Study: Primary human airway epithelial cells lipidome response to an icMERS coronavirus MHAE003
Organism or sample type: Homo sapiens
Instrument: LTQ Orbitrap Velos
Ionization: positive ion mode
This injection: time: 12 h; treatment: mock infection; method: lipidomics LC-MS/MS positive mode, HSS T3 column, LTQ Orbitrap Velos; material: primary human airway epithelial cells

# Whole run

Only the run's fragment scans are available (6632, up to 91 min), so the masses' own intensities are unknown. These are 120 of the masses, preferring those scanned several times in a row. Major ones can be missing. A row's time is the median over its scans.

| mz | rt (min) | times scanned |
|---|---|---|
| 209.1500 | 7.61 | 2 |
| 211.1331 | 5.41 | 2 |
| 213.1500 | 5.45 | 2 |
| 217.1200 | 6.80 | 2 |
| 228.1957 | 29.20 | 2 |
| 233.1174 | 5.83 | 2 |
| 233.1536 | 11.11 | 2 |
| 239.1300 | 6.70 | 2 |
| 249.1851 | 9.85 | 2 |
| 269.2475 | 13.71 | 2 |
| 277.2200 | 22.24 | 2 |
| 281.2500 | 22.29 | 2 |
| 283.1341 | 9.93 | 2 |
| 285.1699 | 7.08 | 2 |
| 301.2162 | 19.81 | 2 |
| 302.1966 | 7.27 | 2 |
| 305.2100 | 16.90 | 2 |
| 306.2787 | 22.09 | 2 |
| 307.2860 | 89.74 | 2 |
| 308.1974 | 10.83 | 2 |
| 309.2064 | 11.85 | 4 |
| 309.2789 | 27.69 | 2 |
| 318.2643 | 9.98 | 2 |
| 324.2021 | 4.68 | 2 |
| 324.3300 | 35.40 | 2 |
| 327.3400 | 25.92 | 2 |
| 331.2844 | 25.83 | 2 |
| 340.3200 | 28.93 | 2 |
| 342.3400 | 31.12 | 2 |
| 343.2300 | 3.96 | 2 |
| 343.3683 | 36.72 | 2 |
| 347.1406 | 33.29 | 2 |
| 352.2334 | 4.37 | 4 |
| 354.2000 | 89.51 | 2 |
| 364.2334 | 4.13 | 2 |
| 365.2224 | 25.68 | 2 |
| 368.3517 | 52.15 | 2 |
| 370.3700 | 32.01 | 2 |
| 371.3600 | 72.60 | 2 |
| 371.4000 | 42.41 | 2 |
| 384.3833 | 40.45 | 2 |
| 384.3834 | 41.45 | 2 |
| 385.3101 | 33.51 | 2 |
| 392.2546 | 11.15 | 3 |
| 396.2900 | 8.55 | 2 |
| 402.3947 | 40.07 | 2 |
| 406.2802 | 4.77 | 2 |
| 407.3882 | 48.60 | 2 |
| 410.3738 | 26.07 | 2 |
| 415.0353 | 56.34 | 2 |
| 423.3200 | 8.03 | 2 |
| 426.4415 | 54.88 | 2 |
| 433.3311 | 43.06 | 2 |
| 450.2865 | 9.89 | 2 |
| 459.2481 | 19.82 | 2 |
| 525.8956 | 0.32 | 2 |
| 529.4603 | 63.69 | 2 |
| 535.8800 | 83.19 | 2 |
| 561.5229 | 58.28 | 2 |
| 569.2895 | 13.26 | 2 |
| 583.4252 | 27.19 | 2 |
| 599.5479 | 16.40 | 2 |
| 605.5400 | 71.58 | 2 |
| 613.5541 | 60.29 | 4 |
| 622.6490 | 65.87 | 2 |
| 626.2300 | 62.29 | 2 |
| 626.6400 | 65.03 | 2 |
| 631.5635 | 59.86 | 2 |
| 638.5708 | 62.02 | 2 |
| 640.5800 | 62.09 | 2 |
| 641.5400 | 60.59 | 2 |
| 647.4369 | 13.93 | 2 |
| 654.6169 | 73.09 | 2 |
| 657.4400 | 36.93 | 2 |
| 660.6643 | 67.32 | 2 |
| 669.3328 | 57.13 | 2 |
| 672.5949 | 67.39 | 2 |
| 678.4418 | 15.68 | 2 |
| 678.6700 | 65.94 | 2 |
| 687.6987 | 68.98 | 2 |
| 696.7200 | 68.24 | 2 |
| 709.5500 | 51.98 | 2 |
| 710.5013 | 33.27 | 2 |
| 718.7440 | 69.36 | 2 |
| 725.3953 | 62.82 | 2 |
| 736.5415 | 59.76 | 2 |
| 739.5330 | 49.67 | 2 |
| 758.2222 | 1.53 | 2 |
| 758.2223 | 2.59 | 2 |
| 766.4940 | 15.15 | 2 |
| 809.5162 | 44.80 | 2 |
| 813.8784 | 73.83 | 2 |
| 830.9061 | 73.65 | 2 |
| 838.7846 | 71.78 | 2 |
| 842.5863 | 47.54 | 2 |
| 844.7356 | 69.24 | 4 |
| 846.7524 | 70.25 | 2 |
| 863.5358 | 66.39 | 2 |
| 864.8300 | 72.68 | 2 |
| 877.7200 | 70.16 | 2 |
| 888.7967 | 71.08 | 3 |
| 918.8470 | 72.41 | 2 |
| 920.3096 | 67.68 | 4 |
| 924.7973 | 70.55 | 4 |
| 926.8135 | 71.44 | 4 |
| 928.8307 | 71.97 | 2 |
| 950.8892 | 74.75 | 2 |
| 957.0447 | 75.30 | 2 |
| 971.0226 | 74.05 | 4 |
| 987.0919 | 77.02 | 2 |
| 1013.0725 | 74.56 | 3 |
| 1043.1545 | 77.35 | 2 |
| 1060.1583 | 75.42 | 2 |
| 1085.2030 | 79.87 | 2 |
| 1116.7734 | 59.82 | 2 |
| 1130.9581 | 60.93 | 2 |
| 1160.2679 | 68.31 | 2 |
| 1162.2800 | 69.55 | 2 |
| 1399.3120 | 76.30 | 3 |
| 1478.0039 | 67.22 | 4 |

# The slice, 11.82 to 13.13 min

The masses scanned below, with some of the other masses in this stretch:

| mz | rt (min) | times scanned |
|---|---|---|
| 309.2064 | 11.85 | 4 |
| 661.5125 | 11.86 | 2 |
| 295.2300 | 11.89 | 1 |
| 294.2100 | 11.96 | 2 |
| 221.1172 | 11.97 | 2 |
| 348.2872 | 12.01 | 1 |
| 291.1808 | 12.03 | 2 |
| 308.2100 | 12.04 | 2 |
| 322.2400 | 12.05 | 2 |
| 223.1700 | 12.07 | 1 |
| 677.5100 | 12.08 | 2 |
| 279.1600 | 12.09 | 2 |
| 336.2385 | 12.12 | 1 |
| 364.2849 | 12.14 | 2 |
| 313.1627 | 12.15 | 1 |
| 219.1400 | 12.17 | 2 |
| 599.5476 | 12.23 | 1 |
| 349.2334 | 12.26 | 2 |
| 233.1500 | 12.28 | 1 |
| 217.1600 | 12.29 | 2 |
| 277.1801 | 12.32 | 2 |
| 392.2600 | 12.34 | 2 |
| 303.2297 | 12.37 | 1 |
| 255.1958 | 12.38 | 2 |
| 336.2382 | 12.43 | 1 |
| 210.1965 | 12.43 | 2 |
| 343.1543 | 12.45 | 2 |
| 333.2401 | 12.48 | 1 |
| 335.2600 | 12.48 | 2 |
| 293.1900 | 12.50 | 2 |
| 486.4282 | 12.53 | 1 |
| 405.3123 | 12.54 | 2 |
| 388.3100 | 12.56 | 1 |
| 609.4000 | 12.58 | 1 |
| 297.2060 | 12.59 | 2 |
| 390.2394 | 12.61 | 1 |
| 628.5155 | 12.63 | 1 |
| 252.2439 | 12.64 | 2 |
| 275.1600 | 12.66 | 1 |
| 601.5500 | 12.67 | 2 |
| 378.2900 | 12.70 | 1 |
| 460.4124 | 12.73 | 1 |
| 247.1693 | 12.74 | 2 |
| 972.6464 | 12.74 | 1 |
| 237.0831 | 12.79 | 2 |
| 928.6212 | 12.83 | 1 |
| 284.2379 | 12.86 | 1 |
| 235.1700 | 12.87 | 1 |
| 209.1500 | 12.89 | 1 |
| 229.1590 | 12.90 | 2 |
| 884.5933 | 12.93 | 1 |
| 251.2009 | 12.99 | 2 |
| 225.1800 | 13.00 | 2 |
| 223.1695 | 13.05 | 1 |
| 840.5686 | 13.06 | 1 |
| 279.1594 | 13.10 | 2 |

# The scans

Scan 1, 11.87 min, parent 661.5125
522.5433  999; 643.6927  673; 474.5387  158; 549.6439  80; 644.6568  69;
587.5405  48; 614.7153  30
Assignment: Reads as inorganic or metal-containing ion.

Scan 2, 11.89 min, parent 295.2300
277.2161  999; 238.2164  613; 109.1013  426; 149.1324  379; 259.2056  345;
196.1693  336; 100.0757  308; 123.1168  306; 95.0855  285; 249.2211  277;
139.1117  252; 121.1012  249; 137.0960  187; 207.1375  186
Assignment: By mass alone: 95.0855 C7H11+.

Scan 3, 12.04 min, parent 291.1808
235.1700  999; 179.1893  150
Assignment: Tentative formulas, best first: C15H23N4O2+ 0.15.

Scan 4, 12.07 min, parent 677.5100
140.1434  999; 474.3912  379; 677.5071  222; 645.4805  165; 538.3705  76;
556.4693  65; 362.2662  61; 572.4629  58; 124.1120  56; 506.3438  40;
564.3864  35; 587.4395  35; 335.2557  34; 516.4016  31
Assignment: Ion formula probably C37H74O8P+. A better scan would help confirm this. Much of the strong signal is not assigned to this ion.

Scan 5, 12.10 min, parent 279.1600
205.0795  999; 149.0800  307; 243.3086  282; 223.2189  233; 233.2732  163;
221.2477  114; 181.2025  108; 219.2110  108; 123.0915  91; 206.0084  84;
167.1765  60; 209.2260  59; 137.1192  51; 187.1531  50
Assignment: Ion formula probably C16H23O4+. A better scan would help confirm this. Much of the strong signal is not assigned to this ion.

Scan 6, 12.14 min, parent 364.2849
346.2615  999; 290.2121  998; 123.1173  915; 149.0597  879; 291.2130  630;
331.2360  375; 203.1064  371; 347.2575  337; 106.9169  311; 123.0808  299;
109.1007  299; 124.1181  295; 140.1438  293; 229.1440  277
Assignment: Mass differences fit NH3 to 347.2575. Composition C22H38NO3+; not identified further. A better scan would help confirm this.

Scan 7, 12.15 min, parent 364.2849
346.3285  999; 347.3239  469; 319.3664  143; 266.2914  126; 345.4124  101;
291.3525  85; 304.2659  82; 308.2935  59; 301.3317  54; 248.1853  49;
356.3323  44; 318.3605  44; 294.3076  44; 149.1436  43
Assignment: Ion formula probably C22H38NO3+. A better scan would help confirm this. Much of the strong signal is not assigned to this ion.

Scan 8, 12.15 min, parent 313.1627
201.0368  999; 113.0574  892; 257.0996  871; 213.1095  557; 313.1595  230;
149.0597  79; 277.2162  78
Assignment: Mass differences fit C4H8 to 257.0996. Fragment formulas: 257.0996 C10H18NaO6+, 201.0368 C6H10NaO6+, 113.0574 C4H10NaO2+. Likely formula C14H26O6 ([M+Na]+, ion C14H26NaO6+).
Possible structures for C14H26O6 [M+Na]+ (probability): CC(C)(C)OC(=O)OCCCCOC(=O)OC(C)(C)C (in silico), p=0.14; none of these, p=0.86

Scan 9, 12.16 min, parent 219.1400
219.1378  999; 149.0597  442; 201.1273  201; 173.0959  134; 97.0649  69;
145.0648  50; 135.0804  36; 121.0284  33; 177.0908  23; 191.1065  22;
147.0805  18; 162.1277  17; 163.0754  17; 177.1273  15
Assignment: Likely formula C14H18O2 ([M+H]+, ion C14H19O2+).

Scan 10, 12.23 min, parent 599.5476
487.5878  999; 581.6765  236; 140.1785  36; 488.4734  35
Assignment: Composition C35H67N8+; not identified further. A better scan would help confirm this. Much of the strong signal is not assigned to this ion.

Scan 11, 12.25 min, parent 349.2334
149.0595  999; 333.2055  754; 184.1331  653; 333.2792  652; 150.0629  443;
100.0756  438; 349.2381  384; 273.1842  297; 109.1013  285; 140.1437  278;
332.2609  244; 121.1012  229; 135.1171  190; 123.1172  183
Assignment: By mass alone: 140.1437 C9H18N+, 135.1171 C10H15+, 123.1172 C9H15+, 121.1012 C9H13+, 109.1013 C8H13+.

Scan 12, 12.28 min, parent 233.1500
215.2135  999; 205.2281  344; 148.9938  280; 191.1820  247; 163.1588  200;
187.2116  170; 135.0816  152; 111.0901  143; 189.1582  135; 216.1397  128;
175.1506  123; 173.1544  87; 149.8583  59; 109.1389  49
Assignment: Ion formula probably C13H22NaO2+. This ion alone may not settle the call. Much of the strong signal is not assigned to this ion.

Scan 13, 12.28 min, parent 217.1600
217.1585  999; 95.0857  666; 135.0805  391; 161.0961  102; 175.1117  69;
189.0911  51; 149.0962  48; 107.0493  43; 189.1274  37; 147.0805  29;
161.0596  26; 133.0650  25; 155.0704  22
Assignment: Likely formula C15H20O ([M+H]+, ion C15H21O+).

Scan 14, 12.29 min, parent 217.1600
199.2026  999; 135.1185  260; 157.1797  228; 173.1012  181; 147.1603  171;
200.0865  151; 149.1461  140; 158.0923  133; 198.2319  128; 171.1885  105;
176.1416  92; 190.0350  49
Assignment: Ion formula probably C15H21O+. A better scan would help confirm this. Much of the strong signal is not assigned to this ion.

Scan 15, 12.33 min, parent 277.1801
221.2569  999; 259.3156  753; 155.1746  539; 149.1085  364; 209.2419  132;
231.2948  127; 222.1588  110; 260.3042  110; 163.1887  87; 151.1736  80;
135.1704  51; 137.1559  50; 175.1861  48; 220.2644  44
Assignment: Composition C17H25O3+; not identified further. A better scan would help confirm this. Much of the strong signal is not assigned to this ion.

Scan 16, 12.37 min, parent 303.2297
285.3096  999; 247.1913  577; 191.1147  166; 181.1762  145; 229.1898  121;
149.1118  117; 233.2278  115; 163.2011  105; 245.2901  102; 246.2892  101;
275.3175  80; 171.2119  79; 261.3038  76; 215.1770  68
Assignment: Composition C18H32NaO2+; not identified further. This ion alone may not settle the call. Much of the strong signal is not assigned to this ion.

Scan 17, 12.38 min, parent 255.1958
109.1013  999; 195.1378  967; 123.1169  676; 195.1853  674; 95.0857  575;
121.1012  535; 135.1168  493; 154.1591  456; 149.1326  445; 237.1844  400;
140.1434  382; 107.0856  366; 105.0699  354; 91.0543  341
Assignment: Peaks explained: 195.1378 C12H19O2+, 109.1013 C8H13+. Likely formula C15H26O3 ([M+H]+, ion C15H27O3+).

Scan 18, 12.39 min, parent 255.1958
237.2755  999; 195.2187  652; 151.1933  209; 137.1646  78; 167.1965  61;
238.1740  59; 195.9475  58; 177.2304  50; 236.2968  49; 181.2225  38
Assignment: Composition C15H27O3+; not identified further. A better scan would help confirm this. Much of the strong signal is not assigned to this ion.

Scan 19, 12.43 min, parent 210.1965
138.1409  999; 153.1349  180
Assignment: Likely formula C12H23N3 ([M+H]+, ion C12H24N3+). A better scan would help confirm this.

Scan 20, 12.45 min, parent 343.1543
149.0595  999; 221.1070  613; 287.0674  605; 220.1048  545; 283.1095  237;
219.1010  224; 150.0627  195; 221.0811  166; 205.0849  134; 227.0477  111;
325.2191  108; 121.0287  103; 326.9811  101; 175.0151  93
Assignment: Likely calcium adduct ion: CaC14H27N2O5+.

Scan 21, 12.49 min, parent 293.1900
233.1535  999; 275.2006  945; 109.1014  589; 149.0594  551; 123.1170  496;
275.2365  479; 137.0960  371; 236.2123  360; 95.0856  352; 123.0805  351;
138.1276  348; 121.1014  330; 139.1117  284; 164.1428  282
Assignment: By mass alone: 123.1170 C9H15+, 121.1014 C9H13+, 109.1014 C8H13+, 95.0856 C7H11+.

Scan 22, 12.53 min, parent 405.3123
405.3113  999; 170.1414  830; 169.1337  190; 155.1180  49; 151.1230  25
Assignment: Tentative formulas, best first: C24H41N2O3+ 0.30.

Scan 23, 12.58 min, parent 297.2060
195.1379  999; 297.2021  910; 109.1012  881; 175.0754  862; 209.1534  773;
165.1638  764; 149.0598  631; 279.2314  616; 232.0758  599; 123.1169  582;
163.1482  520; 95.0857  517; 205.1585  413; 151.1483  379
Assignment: Mass differences fit C5H8O4 to 165.1638, C6H10O4 to 151.1483. By mass alone: 165.1638 C12H21+, 163.1482 C12H19+, 123.1169 C9H15+, 109.1012 C8H13+, 95.0857 C7H11+. Tentative formulas, best first: C17H29O4+ 0.82.

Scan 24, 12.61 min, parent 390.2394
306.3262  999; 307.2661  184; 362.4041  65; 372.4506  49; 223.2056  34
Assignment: Ion formula probably C21H32N3O4+. A better scan would help confirm this. Much of the strong signal is not assigned to this ion.

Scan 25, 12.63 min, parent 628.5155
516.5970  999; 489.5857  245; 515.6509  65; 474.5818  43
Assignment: Reads as inorganic or metal-containing ion. A better scan would help confirm this.

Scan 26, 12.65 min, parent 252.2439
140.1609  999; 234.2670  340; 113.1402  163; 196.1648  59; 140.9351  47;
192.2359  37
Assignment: Composition C15H30N3+; not identified further. A better scan would help confirm this. Much of the strong signal is not assigned to this ion.

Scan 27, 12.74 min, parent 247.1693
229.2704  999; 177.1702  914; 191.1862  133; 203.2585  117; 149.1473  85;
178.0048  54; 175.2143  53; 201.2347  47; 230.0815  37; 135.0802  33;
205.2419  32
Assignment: Composition C16H23O2+; not identified further. A better scan would help confirm this. Much of the strong signal is not assigned to this ion.

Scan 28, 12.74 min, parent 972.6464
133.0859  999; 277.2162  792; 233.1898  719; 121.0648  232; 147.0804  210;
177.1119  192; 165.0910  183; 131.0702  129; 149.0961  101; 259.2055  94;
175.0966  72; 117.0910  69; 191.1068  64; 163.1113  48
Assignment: Likely formula C48H90O18 ([M+NH4]+, ion C48H94NO18+).
Possible structures for C48H90O18 [M+NH4]+ (probability): CC(C)(C)CC(C)(C)c1ccc(OCCOCCOCCOCCOCCOCCOCCOCCOCCOCCOCCOCCOCCOCCOCCOCCOCCO)cc1, p=0.20; CCCCCCCCc1ccc(OCCOCCOCCOCCOCCOCCOCCOCCOCCOCCOCCOCCOCCOCCOCCOCCOCCO)cc1, p=0.18; none of these, p=0.62

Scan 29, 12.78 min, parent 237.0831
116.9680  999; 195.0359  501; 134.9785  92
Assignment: Reads as inorganic or metal-containing ion.

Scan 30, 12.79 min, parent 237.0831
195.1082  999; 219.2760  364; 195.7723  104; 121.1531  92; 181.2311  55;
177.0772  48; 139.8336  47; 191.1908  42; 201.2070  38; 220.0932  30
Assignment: Reads as inorganic or metal-containing ion. A better scan would help confirm this.

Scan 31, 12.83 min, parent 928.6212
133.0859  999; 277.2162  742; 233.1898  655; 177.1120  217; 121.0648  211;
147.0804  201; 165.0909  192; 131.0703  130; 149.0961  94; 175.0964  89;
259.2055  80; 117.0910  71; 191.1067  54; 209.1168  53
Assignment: Fragment formulas: 277.2162 C18H29O2+, 133.0859 C6H13O3+. Likely formula C46H86O17 ([M+NH4]+, ion C46H90NO17+).
Possible structures for C46H86O17 [M+NH4]+ (probability): CC(C)(C)CC(C)(C)c1ccc(OCCOCCOCCOCCOCCOCCOCCOCCOCCOCCOCCOCCOCCOCCOCCOCCO)cc1, p=0.27; CCCCCCCCc1ccc(OCCOCCOCCOCCOCCOCCOCCOCCOCCOCCOCCOCCOCCOCCOCCOCCO)cc1, p=0.13; none of these, p=0.60

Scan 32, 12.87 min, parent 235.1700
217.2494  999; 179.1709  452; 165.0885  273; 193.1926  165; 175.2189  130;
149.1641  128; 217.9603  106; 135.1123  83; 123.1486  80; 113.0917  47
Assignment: Ion formula probably C15H23O2+. A better scan would help confirm this. Much of the strong signal is not assigned to this ion.

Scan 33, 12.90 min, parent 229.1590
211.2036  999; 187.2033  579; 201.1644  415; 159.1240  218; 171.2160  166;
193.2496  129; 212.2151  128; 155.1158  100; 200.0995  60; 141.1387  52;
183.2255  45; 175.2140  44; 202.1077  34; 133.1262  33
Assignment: Mass differences fit CO to 201.1644. Composition C16H21O+; not identified further. A better scan would help confirm this. Much of the strong signal is not assigned to this ion.

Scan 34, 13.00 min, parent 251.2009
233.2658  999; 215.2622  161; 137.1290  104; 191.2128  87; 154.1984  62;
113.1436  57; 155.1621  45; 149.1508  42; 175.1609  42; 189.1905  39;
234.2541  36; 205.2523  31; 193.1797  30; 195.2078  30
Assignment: Composition C16H27O2+; not identified further. A better scan would help confirm this. Much of the strong signal is not assigned to this ion.

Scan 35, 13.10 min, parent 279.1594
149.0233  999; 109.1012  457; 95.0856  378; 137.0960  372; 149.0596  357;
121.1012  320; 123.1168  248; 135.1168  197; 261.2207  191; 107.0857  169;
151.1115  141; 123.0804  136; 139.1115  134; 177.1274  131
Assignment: Likely formula C16H22O4 ([M+H]+, ion C16H23O4+). Likely class: Benzene and substituted derivatives.
Possible structures for C16H22O4 [M+H]+ (probability): Dibutyl phthalate, CCCCOC(=O)c1ccccc1C(=O)OCCCC, p=0.17; Diisobutyl phthalate, CC(C)COC(=O)c1ccccc1C(=O)OCC(C)C, p=0.06; none of these, p=0.77

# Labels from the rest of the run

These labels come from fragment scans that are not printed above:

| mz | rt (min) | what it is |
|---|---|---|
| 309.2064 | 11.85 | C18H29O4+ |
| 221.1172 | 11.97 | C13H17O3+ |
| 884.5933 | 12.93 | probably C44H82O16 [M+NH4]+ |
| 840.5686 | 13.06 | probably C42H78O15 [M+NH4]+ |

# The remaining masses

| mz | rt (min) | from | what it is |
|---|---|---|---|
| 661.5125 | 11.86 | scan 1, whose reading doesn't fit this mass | no label |
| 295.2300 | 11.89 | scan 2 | no label |
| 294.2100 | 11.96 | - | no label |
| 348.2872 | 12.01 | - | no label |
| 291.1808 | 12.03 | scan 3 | no label |
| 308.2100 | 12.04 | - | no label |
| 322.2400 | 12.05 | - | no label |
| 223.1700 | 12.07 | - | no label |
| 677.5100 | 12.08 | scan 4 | tentatively C37H74O8P+ (the spectrum may be mixed) |
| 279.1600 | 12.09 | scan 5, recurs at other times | tentatively C16H23O4+ (the spectrum may be mixed) (perhaps background, or a peak's tail) |
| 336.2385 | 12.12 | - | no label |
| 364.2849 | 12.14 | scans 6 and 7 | probably C22H38NO3+ |
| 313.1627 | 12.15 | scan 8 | probably C14H26O6 [M+Na]+ |
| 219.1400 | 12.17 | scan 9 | probably C14H18O2 [M+H]+ |
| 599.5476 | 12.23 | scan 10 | probably C35H67N8+ (the spectrum may be mixed) |
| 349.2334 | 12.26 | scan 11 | no label |
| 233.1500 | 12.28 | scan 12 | tentatively C13H22NaO2+ (the spectrum may be mixed) |
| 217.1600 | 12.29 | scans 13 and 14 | probably C15H20O [M+H]+ |
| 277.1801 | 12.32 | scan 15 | probably C17H25O3+ (the spectrum may be mixed) |
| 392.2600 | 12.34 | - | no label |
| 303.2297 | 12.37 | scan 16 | probably C18H32NaO2+ (the spectrum may be mixed) |
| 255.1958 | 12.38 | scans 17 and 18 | probably C15H26O3 [M+H]+ |
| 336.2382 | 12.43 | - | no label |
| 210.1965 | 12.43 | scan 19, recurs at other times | probably C12H23N3 [M+H]+ (perhaps background, or a peak's tail) |
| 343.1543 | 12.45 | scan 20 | probably a calcium adduct ion |
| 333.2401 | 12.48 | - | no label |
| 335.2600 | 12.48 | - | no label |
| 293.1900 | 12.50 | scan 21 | no label |
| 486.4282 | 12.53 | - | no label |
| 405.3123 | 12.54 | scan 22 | no label |
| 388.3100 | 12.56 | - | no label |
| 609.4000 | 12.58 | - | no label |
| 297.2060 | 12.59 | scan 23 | no label |
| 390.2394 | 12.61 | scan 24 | tentatively C21H32N3O4+ (the spectrum may be mixed) |
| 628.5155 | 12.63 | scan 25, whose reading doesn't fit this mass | no label |
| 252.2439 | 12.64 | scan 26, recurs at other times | probably C15H30N3+ (the spectrum may be mixed) (perhaps background, or a peak's tail) |
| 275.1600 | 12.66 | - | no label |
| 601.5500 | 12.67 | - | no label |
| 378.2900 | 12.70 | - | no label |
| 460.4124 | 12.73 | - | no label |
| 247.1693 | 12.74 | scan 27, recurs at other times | probably C16H23O2+ (the spectrum may be mixed) (perhaps background, or a peak's tail) |
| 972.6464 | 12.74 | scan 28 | probably C48H90O18 [M+NH4]+ |
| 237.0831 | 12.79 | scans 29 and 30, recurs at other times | probably an inorganic or metal-containing ion (perhaps background, or a peak's tail) |
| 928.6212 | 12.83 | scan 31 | probably C46H86O17 [M+NH4]+ |
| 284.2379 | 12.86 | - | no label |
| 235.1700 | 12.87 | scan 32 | tentatively C15H23O2+ (the spectrum may be mixed) |
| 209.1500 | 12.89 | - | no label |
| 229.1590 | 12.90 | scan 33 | probably C16H21O+ (the spectrum may be mixed) |
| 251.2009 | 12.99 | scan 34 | probably C16H27O2+ (the spectrum may be mixed) |
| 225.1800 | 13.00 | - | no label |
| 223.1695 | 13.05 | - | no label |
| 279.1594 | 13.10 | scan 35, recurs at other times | probably C16H22O4 [M+H]+ (perhaps background, or a peak's tail) |